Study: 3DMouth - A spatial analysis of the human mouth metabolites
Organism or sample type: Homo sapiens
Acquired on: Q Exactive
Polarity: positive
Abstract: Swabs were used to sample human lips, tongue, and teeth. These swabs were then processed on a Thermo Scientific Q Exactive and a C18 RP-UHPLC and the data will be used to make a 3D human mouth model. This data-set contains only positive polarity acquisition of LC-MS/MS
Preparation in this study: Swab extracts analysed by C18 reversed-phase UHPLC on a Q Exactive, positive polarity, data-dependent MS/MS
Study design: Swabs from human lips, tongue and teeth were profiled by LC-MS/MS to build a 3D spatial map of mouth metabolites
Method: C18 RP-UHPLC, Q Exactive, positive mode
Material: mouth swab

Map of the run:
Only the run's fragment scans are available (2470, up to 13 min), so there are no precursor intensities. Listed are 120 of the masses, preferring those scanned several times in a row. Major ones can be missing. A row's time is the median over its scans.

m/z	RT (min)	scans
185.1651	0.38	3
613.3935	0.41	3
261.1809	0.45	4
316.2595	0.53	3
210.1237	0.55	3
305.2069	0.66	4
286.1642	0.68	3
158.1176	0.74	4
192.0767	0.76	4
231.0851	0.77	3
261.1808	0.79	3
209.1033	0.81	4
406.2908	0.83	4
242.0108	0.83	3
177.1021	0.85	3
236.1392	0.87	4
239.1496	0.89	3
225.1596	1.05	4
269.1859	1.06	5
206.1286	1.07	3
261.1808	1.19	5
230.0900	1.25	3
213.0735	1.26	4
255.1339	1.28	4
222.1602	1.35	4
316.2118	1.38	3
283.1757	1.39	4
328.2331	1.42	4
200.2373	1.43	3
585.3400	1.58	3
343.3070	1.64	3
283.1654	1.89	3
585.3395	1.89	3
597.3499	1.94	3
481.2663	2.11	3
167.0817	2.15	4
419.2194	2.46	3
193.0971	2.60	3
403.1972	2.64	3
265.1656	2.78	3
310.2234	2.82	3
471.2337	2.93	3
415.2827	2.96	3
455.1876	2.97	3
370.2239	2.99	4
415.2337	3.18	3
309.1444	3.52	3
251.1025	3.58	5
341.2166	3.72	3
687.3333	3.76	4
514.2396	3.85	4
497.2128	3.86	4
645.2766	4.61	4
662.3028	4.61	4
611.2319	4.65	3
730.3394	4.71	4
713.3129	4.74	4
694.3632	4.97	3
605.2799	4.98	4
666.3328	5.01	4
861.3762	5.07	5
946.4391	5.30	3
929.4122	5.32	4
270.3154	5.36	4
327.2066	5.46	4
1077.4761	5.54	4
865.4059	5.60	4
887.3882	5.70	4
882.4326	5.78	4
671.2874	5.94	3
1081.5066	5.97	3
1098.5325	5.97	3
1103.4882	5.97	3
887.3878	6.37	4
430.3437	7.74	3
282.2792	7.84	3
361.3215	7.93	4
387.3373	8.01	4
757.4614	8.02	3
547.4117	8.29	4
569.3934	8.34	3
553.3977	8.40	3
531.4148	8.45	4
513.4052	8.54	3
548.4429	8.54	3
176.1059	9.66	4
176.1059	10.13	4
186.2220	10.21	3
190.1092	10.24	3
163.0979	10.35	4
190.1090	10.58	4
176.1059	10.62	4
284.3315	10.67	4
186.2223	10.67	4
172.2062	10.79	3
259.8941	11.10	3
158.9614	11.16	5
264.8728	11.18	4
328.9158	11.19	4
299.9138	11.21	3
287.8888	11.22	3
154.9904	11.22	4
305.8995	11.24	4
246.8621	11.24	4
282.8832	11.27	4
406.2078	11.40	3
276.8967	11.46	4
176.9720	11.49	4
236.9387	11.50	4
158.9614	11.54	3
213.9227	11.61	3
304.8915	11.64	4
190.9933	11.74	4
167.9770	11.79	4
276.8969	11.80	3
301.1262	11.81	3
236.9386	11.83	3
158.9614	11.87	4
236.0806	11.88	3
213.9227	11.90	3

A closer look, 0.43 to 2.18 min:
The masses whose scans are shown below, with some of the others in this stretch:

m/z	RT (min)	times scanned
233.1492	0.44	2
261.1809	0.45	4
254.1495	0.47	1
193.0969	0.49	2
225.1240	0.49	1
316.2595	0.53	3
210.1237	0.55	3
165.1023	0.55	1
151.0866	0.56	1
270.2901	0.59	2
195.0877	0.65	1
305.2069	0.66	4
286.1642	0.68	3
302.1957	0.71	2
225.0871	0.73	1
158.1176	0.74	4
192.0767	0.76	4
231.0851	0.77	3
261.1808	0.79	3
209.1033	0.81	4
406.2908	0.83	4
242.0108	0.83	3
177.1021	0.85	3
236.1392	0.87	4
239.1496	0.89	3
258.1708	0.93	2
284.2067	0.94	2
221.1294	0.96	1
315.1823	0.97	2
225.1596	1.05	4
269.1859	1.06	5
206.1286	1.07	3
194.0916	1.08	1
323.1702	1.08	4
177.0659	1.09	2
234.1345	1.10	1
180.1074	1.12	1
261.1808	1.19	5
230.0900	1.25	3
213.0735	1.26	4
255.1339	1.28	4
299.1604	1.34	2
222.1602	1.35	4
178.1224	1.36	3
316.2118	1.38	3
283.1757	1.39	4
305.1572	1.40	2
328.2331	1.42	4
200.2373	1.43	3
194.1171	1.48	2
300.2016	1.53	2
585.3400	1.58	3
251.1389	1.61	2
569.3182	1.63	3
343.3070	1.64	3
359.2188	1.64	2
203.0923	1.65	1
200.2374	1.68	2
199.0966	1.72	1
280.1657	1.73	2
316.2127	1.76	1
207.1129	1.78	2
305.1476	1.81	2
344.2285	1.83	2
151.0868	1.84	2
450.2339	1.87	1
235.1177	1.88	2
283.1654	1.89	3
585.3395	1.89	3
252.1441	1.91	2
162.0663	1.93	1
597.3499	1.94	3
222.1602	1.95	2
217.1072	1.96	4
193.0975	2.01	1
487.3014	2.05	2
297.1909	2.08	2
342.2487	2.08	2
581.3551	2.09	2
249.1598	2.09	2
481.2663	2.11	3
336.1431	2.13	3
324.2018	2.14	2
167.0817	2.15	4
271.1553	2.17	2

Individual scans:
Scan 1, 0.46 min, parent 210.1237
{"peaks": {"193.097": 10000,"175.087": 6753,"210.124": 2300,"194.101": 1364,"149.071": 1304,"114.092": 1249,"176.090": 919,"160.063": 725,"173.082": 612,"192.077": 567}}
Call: Likely formula C10H15N3O2 ([M+H]+, ion C10H16N3O2+). (p = 1.00). Class: Benzene and substituted derivatives.
Annotated peaks:
- 114.092 = C6H12NO+ (C4H4N2O lost)
- 175.087 = C10H11N2O+ (H2O + NH3 lost)
- 193.097 = C10H13N2O2+ (NH3 lost)
- 210.124 = C10H16N3O2+ (precursor)

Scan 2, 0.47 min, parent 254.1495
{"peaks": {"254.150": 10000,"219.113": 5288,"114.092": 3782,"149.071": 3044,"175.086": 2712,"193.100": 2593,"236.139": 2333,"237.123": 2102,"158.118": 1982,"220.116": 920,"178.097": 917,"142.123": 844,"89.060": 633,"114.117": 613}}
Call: Formula only (level 4): C12H19N3O3, [M+H]+.
Annotated peaks:
- 114.092 = C6H12NO+
- 142.123 = C8H16NO+
- 158.118 = C8H16NO2+ (C4H4N2O lost)
- 175.086 = C10H11N2O+
- 178.097 = C9H12N3O+ (C3H8O2 lost)
- 219.113 = C12H15N2O2+ (H2O + NH3 lost)
- 236.139 = C12H18N3O2+ (H2O lost)
- 237.123 = C12H17N2O3+ (NH3 lost)
- 254.150 = C12H20N3O3+ (precursor)

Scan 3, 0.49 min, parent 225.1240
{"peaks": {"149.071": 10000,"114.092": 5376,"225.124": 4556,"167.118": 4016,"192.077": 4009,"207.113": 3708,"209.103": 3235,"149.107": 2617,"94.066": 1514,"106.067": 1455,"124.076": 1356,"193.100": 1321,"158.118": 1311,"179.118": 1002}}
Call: Likely formula C11H16N2O3 ([M+H]+, ion C11H17N2O3+). (p = 0.91).
Annotated peaks:
- 94.066 = C6H8N+
- 106.067 = C7H8N+
- 114.092 = C6H12NO+
- 124.076 = C7H10NO+
- 149.107 = C9H13N2+ (C2H4O3 lost)
- 158.118 = C8H16NO2+ (C3HNO lost)
- 167.118 = C9H15N2O+ (C2H2O2 lost)
- 179.118 = C10H15N2O+ (CH2O2 lost)
- 207.113 = C11H15N2O2+ (H2O lost)
- 225.124 = C11H17N2O3+ (precursor)

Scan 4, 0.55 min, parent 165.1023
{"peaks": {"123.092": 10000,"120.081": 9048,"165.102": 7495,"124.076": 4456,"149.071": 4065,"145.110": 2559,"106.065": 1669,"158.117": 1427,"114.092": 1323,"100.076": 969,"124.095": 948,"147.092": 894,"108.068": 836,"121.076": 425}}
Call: Ion formula C9H13N2O+; adduct and structure open. (p = 0.97).
Annotated peaks:
- 100.076 = C5H10NO+ (C4H3N lost)
- 106.065 = C7H8N+ (C2H5NO lost)
- 120.081 = C8H10N+ (CH3NO lost)
- 121.076 = C7H9N2+ (C2H4O lost)
- 123.092 = C7H11N2+ (C2H2O lost)
- 124.076 = C7H10NO+ (C2H3N lost)
- 147.092 = C9H11N2+ (H2O lost)
- 165.102 = C9H13N2O+ (precursor)

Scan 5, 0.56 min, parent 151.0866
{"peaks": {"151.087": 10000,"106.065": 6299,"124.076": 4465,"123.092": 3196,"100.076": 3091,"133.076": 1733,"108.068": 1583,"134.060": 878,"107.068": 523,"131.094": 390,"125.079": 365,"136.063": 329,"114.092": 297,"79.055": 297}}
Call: Likely formula C8H10N2O ([M+H]+, ion C8H11N2O+). (p = 0.98).
Annotated peaks:
- 79.055 = C6H7+ (C2H4N2O lost)
- 106.065 = C7H8N+ (CH3NO lost)
- 123.092 = C7H11N2+ (CO lost)
- 124.076 = C7H10NO+ (HCN lost)
- 133.076 = C8H9N2+ (H2O lost)
- 134.060 = C8H8NO+ (NH3 lost)
- 151.087 = C8H11N2O+ (precursor)

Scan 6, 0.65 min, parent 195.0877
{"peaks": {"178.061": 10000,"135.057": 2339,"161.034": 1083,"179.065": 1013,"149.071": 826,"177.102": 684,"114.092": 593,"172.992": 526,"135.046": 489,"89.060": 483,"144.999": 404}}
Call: Ion formula C8H11N4O2+; adduct and structure open. (p = 1.00).
Ranked candidates for C8H10N4O2 [M+H]+:
- 38% [3-(carbamoylamino)phenyl]urea, NC(=O)Nc1cccc(NC(N)=O)c1
- 4% 3-(2-carbamoylhydrazinyl)benzamide, NC(=O)NNc1cccc(C(N)=O)c1
- 58% none of these
Annotated peaks:
- 135.057 = C7H7N2O+ (CH4N2O lost)
- 178.061 = C8H8N3O2+ (NH3 lost)

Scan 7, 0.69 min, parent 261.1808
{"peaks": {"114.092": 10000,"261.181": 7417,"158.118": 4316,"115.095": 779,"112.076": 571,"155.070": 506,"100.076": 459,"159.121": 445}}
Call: Likely formula C12H24N2O4 ([M+H]+, ion C12H25N2O4+). (p = 0.97).
Ranked candidates for C12H24N2O4 [M+H]+:
- 12% [O-][N+]1(CCOCCN2CCOCC2)CCOCC1 (in silico)
- 88% none of these
Annotated peaks:
- 100.076 = C5H10NO+
- 112.076 = C6H10NO+
- 114.092 = C6H12NO+
- 158.118 = C8H16NO2+
- 261.181 = C12H25N2O4+ (precursor)

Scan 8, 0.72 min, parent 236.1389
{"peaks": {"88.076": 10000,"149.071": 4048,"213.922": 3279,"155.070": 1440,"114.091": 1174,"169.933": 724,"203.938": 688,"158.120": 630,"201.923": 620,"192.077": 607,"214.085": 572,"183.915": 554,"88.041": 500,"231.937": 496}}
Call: Likely formula C12H17N3O2 ([M+H]+, ion C12H18N3O2+). (p = 0.93).
Ranked candidates for C12H17N3O2 [M+H]+:
- 23% N-(3-amino-4-methylphenyl)morpholine-4-carboxamide, Cc1ccc(NC(=O)N2CCOCC2)cc1N
- 5% N-(5-amino-2-methylphenyl)morpholine-4-carboxamide, Cc1ccc(N)cc1NC(=O)N1CCOCC1
- 72% none of these
Annotated peaks:
- 88.041 = C3H6NO2+
- 88.076 = C4H10NO+
- 114.091 = C6H12NO+
- 158.120 = C8H16NO2+ (C4H2N2 lost)
- 192.077 = C9H10N3O2+ (C3H8 lost)

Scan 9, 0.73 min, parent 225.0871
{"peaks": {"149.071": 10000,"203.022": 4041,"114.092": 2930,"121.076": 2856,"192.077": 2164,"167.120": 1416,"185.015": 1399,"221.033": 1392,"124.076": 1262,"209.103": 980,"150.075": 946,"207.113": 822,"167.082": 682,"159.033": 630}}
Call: Likely formula C10H12N2O4 ([M+H]+, ion C10H13N2O4+). (p = 0.99).
Annotated peaks:
- 121.076 = C7H9N2+
- 124.076 = C7H10NO+
- 167.082 = C8H11N2O2+ (C2H2O2 lost)

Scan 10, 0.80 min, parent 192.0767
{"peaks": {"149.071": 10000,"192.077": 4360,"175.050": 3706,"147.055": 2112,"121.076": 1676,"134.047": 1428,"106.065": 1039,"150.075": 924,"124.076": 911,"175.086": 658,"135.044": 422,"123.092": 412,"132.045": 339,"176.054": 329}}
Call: Ion formula C9H10N3O2+; adduct and structure open. (p = 1.00).
Annotated peaks:
- 106.065 = C7H8N+ (C2H2N2O2 lost)
- 121.076 = C7H9N2+ (C2HNO2 lost)
- 124.076 = C7H10NO+ (C2N2O lost)
- 135.044 = C8H7O2+ (CH3N3 lost)
- 147.055 = C8H7N2O+ (CH3NO lost)
- 175.050 = C9H7N2O2+ (NH3 lost)
- 192.077 = C9H10N3O2+ (precursor)

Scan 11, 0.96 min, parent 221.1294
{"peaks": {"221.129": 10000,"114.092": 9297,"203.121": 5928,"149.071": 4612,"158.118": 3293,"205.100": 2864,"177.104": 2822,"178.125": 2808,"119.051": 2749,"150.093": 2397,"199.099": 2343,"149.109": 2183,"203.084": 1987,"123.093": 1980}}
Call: Likely formula C12H16N2O2 ([M+H]+, ion C12H17N2O2+). (p = 0.94).
Annotated peaks:
- 114.092 = C6H12NO+
- 119.051 = C8H7O+
- 123.093 = C7H11N2+ (C5H6O2 lost)
- 149.109 = C9H13N2+ (C3H4O2 lost)
- 150.093 = C9H12NO+ (C3H5NO lost)
- 177.104 = C10H13N2O+ (C2H4O lost)
- 221.129 = C12H17N2O2+ (precursor)

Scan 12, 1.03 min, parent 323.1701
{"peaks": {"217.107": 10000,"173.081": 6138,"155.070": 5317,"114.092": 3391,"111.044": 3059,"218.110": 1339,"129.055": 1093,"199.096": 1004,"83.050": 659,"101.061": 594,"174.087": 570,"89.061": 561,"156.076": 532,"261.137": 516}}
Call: Ion formula C14H27O8+; adduct and structure open. (p = 0.98).
Annotated peaks:
- 83.050 = C5H7O+
- 89.061 = C4H9O2+
- 101.061 = C5H9O2+
- 111.044 = C6H7O2+
- 129.055 = C6H9O3+
- 217.107 = C10H17O5+

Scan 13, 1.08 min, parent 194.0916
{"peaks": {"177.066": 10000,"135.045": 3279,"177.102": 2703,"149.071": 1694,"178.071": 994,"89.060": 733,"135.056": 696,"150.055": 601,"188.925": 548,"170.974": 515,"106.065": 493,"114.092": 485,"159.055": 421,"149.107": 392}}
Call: Ion formula C9H12N3O2+; adduct and structure open. (p = 0.93).
Annotated peaks:
- 106.065 = C7H8N+ (C2H4N2O2 lost)
- 135.045 = C8H7O2+ (CH5N3 lost)
- 135.056 = C7H7N2O+ (C2H5NO lost)
- 150.055 = C8H8NO2+ (CH4N2 lost)
- 159.055 = C9H7N2O+ (H2O + NH3 lost)
- 177.066 = C9H9N2O2+ (NH3 lost)

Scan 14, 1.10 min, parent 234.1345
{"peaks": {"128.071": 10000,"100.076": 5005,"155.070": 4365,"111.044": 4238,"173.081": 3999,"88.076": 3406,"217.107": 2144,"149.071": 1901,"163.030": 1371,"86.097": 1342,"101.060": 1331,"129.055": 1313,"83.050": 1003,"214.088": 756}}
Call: Ion formula C10H20NO5+; adduct and structure open. (p = 1.00).
Annotated peaks:
- 83.050 = C5H7O+
- 101.060 = C5H9O2+
- 111.044 = C6H7O2+
- 129.055 = C6H9O3+
- 217.107 = C10H17O5+ (NH3 lost)

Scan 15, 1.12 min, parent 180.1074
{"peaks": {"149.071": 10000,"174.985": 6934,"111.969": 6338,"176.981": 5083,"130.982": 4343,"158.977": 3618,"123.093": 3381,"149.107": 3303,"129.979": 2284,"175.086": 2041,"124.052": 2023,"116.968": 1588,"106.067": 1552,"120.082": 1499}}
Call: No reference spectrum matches. No formula scored well.

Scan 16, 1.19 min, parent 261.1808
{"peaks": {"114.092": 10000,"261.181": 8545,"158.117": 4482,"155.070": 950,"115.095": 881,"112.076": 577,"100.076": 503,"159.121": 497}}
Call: Likely formula C12H24N2O4 ([M+H]+, ion C12H25N2O4+). (p = 0.97).
Ranked candidates for C12H24N2O4 [M+H]+:
- 12% [O-][N+]1(CCOCCN2CCOCC2)CCOCC1 (in silico)
- 88% none of these
Annotated peaks:
- 100.076 = C5H10NO+
- 112.076 = C6H10NO+
- 114.092 = C6H12NO+
- 158.117 = C8H16NO2+
- 261.181 = C12H25N2O4+ (precursor)

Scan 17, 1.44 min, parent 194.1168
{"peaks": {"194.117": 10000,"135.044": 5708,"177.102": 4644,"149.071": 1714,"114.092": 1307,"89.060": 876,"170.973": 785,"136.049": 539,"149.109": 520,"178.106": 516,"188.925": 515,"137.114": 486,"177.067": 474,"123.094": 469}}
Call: Ion formula C11H16NO2+; adduct and structure open. (p = 0.98).
Annotated peaks:
- 114.092 = C6H12NO+ (C5H4O lost)
- 135.044 = C8H7O2+ (C3H9N lost)
- 194.117 = C11H16NO2+ (precursor)

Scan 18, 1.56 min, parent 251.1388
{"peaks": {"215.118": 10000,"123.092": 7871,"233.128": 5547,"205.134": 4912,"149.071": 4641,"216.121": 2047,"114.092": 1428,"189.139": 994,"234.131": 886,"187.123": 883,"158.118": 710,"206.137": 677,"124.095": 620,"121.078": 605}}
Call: Likely formula C13H18N2O3 ([M+H]+, ion C13H19N2O3+). (p = 0.91).
Annotated peaks:
- 114.092 = C6H12NO+
- 121.078 = C7H9N2+
- 123.092 = C7H11N2+
- 158.118 = C8H16NO2+ (C5H3NO lost)
- 187.123 = C12H15N2+ (CH2O2 + H2O lost)
- 189.139 = C12H17N2+ (CH2O3 lost)
- 205.134 = C12H17N2O+ (CH2O2 lost)
- 215.118 = C13H15N2O+ (2 H2O lost)
- 233.128 = C13H17N2O2+ (H2O lost)

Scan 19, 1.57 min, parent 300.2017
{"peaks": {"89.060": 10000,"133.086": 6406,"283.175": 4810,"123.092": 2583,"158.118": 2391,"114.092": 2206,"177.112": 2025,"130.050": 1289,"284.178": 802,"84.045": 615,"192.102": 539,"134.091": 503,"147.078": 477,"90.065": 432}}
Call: Ion formula C12H30NO7+; adduct and structure open. (p = 1.00).
Annotated peaks:
- 89.060 = C4H9O2+
- 133.086 = C6H13O3+
- 158.118 = C8H16NO2+
- 283.175 = C12H27O7+ (NH3 lost)

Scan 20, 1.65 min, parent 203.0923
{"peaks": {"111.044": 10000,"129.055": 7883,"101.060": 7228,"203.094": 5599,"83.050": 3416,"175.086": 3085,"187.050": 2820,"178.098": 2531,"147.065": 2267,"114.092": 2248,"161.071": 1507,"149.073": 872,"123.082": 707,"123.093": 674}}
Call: Ion formula C9H15O5+; adduct and structure open. (p = 1.00).
Ranked candidates:
- 9% 6-(2,3-dihydroxypropoxy)-6-oxohexanoic acid, O=C(O)CCCCC(=O)OCC(O)CO as [M+H-H2O]+
- 3% 6-(oxiran-2-ylmethoxy)-6-oxohexanoic acid, O=C(O)CCCCC(=O)OCC1CO1 as [M+H]+
- 3% O=C1CCCCC(=O)OCC(O)CO1 as [M+H]+ (in silico)
- 85% none of these
Annotated peaks:
- 83.050 = C5H7O+
- 101.060 = C5H9O2+
- 111.044 = C6H7O2+ (C3H8O3 lost)
- 123.082 = C8H11O+ (CH4O4 lost)
- 129.055 = C6H9O3+ (C3H6O2 lost)
- 147.065 = C6H11O4+ (C3H4O lost)
- 203.094 = C9H15O5+ (precursor)

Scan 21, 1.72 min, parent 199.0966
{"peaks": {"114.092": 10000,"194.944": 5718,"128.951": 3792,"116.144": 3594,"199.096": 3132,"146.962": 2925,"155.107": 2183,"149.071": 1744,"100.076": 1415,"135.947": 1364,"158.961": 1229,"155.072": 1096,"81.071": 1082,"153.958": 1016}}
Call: Tentative composition C10H15O4+. This ion alone may not settle the call. Much of the strong signal is not assigned to this ion.

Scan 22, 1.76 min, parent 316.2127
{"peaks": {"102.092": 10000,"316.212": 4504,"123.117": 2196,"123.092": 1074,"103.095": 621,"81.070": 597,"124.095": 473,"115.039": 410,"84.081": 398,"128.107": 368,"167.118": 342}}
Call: Likely formula C16H29NO5 ([M+H]+, ion C16H30NO5+). (p = 0.92).
Ranked candidates for C16H29NO5 [M+H]+:
- 11% COC(=O)CCC(=O)OCCN1C(C)(C)CC(O)CC1(C)C
- 3% CC1(C)CC(OC(=O)CCCC(=O)O)CC(C)(C)N1CCO (in silico)
- 3% COC(=O)CCC(=O)OC1CC(C)(C)N(CCO)C(C)(C)C1 (in silico)
- 83% none of these
Annotated peaks:
- 81.070 = C6H9+
- 102.092 = C5H12NO+
- 115.039 = C5H7O3+
- 123.117 = C9H15+
- 316.212 = C16H30NO5+ (precursor)

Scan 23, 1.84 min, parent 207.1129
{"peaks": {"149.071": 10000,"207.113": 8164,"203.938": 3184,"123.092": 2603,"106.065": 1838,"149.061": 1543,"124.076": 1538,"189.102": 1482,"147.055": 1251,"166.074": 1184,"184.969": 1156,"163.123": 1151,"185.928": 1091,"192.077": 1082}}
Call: Likely formula C11H14N2O2 ([M+H]+, ion C11H15N2O2+). (p = 0.96).
Annotated peaks:
- 106.065 = C7H8N+
- 123.092 = C7H11N2+ (C4H4O2 lost)
- 124.076 = C7H10NO+ (C4H5NO lost)
- 147.055 = C8H7N2O+ (C3H8O lost)
- 163.123 = C10H15N2+ (CO2 lost)
- 189.102 = C11H13N2O+ (H2O lost)
- 207.113 = C11H15N2O2+ (precursor)

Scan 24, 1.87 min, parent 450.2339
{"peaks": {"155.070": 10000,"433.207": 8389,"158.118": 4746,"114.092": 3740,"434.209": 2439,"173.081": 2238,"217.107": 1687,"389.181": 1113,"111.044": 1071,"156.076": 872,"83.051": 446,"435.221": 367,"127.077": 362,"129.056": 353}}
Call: Ion formula C20H36NO10+; adduct and structure open. (p = 0.98).
Annotated peaks:
- 83.051 = C5H7O+
- 111.044 = C6H7O2+
- 158.118 = C8H16NO2+
- 217.107 = C10H17O5+
- 389.181 = C18H29O9+ (C2H7NO lost)
- 433.207 = C20H33O10+ (NH3 lost)

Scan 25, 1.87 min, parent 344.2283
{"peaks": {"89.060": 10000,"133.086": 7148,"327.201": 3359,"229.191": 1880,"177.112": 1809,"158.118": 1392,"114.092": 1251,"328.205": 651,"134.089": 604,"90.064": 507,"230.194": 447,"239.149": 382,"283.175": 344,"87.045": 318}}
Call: heptaethylene glycol, OCCOCCOCCOCCOCCOCCOCCO; C14H30O8, [M+NH4]+. No standard was run. (p = 0.94).
Ranked candidates for C14H30O8 [M+NH4]+:
- 94% heptaethylene glycol, OCCOCCOCCOCCOCCOCCOCCO
- 6% none of these
Annotated peaks:
- 89.060 = C4H9O2+
- 133.086 = C6H13O3+
- 158.118 = C8H16NO2+
- 177.112 = C8H17O4+
- 327.201 = C14H31O8+ (NH3 lost)

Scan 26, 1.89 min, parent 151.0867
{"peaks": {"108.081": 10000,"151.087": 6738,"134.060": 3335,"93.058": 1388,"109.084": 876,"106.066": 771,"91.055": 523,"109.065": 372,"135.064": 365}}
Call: Ion formula C8H11N2O+; adduct and structure open. (p = 1.00).
Annotated peaks:
- 91.055 = C7H7+ (CH4N2O lost)
- 106.066 = C7H8N+ (CH3NO lost)
- 108.081 = C7H10N+ (HNCO lost)
- 134.060 = C8H8NO+ (NH3 lost)
- 151.087 = C8H11N2O+ (precursor)

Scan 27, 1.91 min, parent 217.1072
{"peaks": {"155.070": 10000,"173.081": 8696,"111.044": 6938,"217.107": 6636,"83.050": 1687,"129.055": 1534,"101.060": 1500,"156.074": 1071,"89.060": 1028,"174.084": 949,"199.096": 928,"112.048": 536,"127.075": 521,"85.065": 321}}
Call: Ion formula C10H17O5+; adduct and structure open. (p = 0.99).
Annotated peaks:
- 83.050 = C5H7O+
- 89.060 = C4H9O2+
- 101.060 = C5H9O2+
- 111.044 = C6H7O2+
- 127.075 = C7H11O2+ (C3H6O3 lost)
- 129.055 = C6H9O3+ (C4H8O2 lost)
- 199.096 = C10H15O4+ (H2O lost)
- 217.107 = C10H17O5+ (precursor)

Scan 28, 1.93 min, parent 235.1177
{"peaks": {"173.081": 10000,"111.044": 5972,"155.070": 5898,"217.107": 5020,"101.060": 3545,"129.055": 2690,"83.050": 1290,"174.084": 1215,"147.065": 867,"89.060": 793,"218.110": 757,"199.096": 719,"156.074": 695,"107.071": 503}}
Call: Likely formula C10H18O6 ([M+H]+, ion C10H19O6+). (p = 1.00). Class: Hydroxy acids and derivatives.
Ranked candidates for C10H18O6 [M+H]+:
- 52% 6-[2-(2-hydroxyethoxy)ethoxy]-6-oxohexanoic acid, O=C(O)CCCCC(=O)OCCOCCO
- 18% bis(2-hydroxyethyl) hexanedioate, O=C(CCCCC(=O)OCCO)OCCO
- 30% none of these
Annotated peaks:
- 83.050 = C5H7O+
- 89.060 = C4H9O2+
- 101.060 = C5H9O2+
- 107.071 = C4H11O3+
- 111.044 = C6H7O2+
- 129.055 = C6H9O3+
- 147.065 = C6H11O4+ (C4H8O2 lost)
- 199.096 = C10H15O4+ (2 H2O lost)
- 217.107 = C10H17O5+ (H2O lost)

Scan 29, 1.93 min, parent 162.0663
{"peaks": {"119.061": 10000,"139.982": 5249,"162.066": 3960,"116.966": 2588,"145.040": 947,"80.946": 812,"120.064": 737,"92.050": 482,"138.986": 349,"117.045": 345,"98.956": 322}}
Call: Likely formula C8H7N3O ([M+H]+, ion C8H8N3O+). (p = 0.99).
Annotated peaks:
- 92.050 = C6H6N+ (C2H2N2O lost)
- 119.061 = C7H7N2+ (HNCO lost)
- 145.040 = C8H5N2O+ (NH3 lost)
- 162.066 = C8H8N3O+ (precursor)

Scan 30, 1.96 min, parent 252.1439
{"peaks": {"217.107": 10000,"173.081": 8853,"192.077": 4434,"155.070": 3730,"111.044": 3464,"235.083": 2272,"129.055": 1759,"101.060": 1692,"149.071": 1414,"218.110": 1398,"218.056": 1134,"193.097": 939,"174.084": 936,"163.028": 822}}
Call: Elutes with scan 28, and together they fit one molecule, C10H18O6, as [M+H]+ there and [M+NH4]+ here. [M+NH4]+ of C10H18O6; a weak lead is 6-[2-(2-hydroxyethoxy)ethoxy]-6-oxohexanoic acid, O=C(O)CCCCC(=O)OCCOCCO or something close to it. (p = 0.52).
Ranked candidates for C10H18O6 [M+NH4]+:
- 41% 6-[2-(2-hydroxyethoxy)ethoxy]-6-oxohexanoic acid, O=C(O)CCCCC(=O)OCCOCCO
- 22% bis(2-hydroxyethyl) hexanedioate, O=C(CCCCC(=O)OCCO)OCCO
- 4% bis(2-hydroxyethyl) 3-methylpentanedioate, CC(CC(=O)OCCO)CC(=O)OCCO
- 33% none of these
Annotated peaks:
- 101.060 = C5H9O2+
- 111.044 = C6H7O2+
- 129.055 = C6H9O3+
- 217.107 = C10H17O5+ (H2O + NH3 lost)

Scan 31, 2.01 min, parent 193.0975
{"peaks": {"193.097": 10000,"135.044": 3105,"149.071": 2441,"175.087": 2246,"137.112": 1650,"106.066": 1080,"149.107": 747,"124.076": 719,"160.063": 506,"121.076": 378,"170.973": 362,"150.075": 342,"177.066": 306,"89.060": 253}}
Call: Ion formula C10H13N2O2+; adduct and structure open. (p = 0.97).
Annotated peaks:
- 106.066 = C7H8N+ (C3H5NO2 lost)
- 121.076 = C7H9N2+ (C3H4O2 lost)
- 124.076 = C7H10NO+ (C3H3NO lost)
- 135.044 = C8H7O2+ (C2H6N2 lost)
- 149.107 = C9H13N2+ (CO2 lost)
- 175.087 = C10H11N2O+ (H2O lost)
- 177.066 = C9H9N2O2+ (CH4 lost)
- 193.097 = C10H13N2O2+ (precursor)

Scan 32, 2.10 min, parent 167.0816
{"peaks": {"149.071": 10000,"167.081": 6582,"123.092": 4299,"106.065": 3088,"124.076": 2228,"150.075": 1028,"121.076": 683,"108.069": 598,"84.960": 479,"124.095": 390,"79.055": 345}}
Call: Ion formula C8H11N2O2+; adduct and structure open. (p = 1.00).
Annotated peaks:
- 106.065 = C7H8N+ (CH3NO2 lost)
- 121.076 = C7H9N2+ (CH2O2 lost)
- 123.092 = C7H11N2+ (CO2 lost)
- 124.076 = C7H10NO+ (HNCO lost)
- 167.081 = C8H11N2O2+ (precursor)

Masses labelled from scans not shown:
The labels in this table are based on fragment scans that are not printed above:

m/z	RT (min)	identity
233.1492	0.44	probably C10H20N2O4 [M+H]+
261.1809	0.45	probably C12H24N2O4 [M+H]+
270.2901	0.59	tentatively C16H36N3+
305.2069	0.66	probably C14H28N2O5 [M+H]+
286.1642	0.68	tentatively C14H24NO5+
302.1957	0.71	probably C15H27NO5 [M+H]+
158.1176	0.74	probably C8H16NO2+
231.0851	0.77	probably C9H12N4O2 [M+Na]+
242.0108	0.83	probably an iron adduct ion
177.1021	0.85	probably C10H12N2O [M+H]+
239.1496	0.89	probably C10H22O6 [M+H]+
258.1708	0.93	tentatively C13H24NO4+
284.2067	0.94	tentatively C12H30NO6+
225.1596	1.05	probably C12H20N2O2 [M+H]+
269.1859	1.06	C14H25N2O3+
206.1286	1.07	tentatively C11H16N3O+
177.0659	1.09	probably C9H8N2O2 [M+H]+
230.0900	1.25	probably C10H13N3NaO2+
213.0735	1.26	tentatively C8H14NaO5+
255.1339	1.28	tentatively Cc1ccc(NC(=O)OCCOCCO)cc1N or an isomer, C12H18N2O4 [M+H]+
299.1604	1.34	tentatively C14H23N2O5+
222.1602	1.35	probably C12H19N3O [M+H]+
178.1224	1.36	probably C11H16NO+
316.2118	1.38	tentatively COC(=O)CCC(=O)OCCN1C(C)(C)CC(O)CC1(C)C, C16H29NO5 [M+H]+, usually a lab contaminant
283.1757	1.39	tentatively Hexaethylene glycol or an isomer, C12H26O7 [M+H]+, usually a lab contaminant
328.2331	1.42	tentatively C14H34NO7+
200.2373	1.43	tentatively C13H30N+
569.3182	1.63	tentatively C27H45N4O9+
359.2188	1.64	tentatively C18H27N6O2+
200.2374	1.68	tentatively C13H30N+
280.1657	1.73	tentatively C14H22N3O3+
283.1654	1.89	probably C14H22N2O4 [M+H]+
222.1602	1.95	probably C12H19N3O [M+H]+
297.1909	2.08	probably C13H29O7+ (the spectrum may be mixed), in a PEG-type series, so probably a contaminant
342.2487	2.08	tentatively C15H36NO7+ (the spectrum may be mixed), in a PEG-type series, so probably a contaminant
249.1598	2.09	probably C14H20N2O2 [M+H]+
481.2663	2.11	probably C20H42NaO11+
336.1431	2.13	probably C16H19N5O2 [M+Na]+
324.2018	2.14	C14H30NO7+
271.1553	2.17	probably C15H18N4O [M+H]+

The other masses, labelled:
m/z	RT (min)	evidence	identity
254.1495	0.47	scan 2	probably C12H19N3O3 [M+H]+
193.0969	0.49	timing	probably [M+H-NH3]+ of the molecule that gives 210.1237 (C10H15N3O2)
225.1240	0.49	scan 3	probably C11H16N2O3 [M+H]+
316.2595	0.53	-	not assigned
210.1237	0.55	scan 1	probably C10H15N3O2 [M+H]+
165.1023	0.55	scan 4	C9H13N2O+
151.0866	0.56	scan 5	probably C8H10N2O [M+H]+
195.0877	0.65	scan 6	C8H11N4O2+
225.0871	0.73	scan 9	probably C10H12N2O4 [M+H]+
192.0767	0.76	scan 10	C9H10N3O2+
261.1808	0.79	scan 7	probably C12H24N2O4 [M+H]+
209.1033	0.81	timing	probably [M+H]+ of the molecule that gives 231.0851 (C9H12N4O2)
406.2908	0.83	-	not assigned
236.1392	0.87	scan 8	probably C12H17N3O2 [M+H]+
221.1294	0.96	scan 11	probably C12H16N2O2 [M+H]+
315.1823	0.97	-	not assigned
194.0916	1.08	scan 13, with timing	probably [M+NH4]+ of the molecule that gives 177.0659 (C9H8N2O2)
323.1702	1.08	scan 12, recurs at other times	C14H27O8+ (perhaps background, or a peak's tail)
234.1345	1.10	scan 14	C10H20NO5+
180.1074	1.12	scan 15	not assigned
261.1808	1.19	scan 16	probably C12H24N2O4 [M+H]+
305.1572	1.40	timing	probably [M+Na]+ of the molecule that gives 283.1757 (tentatively Hexaethylene glycol or an isomer), usually a lab contaminant
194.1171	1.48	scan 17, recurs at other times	C11H16NO2+ (perhaps background, or a peak's tail)
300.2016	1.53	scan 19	C12H30NO7+
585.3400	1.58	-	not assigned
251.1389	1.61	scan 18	probably C13H18N2O3 [M+H]+
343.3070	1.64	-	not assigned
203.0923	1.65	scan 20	C9H15O5+
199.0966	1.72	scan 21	tentatively C10H15O4+ (the spectrum may be mixed)
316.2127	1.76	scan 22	probably C16H29NO5 [M+H]+
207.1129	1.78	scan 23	probably C11H14N2O2 [M+H]+
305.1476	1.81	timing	probably [M+Na]+ of the molecule that gives 283.1654 (C14H22N2O4)
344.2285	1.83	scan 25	heptaethylene glycol, C14H30O8 [M+NH4]+, usually a lab contaminant
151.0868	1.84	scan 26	C8H11N2O+
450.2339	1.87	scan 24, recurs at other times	C20H36NO10+ (perhaps background, or a peak's tail)
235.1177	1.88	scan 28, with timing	probably [M+H]+ of the molecule that gives 252.1441 (C10H18O6), usually a lab contaminant
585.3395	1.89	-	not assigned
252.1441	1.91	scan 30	tentatively 6-[2-(2-hydroxyethoxy)ethoxy]-6-oxohexanoic acid or an isomer, C10H18O6 [M+NH4]+, usually a lab contaminant
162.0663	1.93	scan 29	probably C8H7N3O [M+H]+
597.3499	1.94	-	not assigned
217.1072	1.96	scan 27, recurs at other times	C10H17O5+ (perhaps background, or a peak's tail)
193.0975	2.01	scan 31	C10H13N2O2+
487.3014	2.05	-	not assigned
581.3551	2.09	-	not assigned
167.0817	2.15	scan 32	C8H11N2O2+

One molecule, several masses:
- At 0.55 min, 2 masses probably come from one molecule, C10H15N3O2: 210.1237 [M+H]+ and 193.0969 [M+H-NH3]+.
- At 0.77 min, 2 masses probably come from one molecule, C9H12N4O2: 231.0851 [M+Na]+ and 209.1033 [M+H]+.
- At 1.09 min, 2 masses probably come from one molecule, C9H8N2O2: 177.0659 [M+H]+ and 194.0916 [M+NH4]+.
- At 1.39 min, 2 masses probably come from one molecule, tentatively Hexaethylene glycol or an isomer (C12H26O7), usually a lab contaminant: 283.1757 [M+H]+ and 305.1572 [M+Na]+.
- At 1.89 min, 2 masses probably come from one molecule, C14H22N2O4: 283.1654 [M+H]+ and 305.1476 [M+Na]+.
- At 1.91 min, 2 masses probably come from one molecule, tentatively 6-[2-(2-hydroxyethoxy)ethoxy]-6-oxohexanoic acid or an isomer (C10H18O6), usually a lab contaminant: 252.1441 [M+NH4]+ and 235.1177 [M+H]+.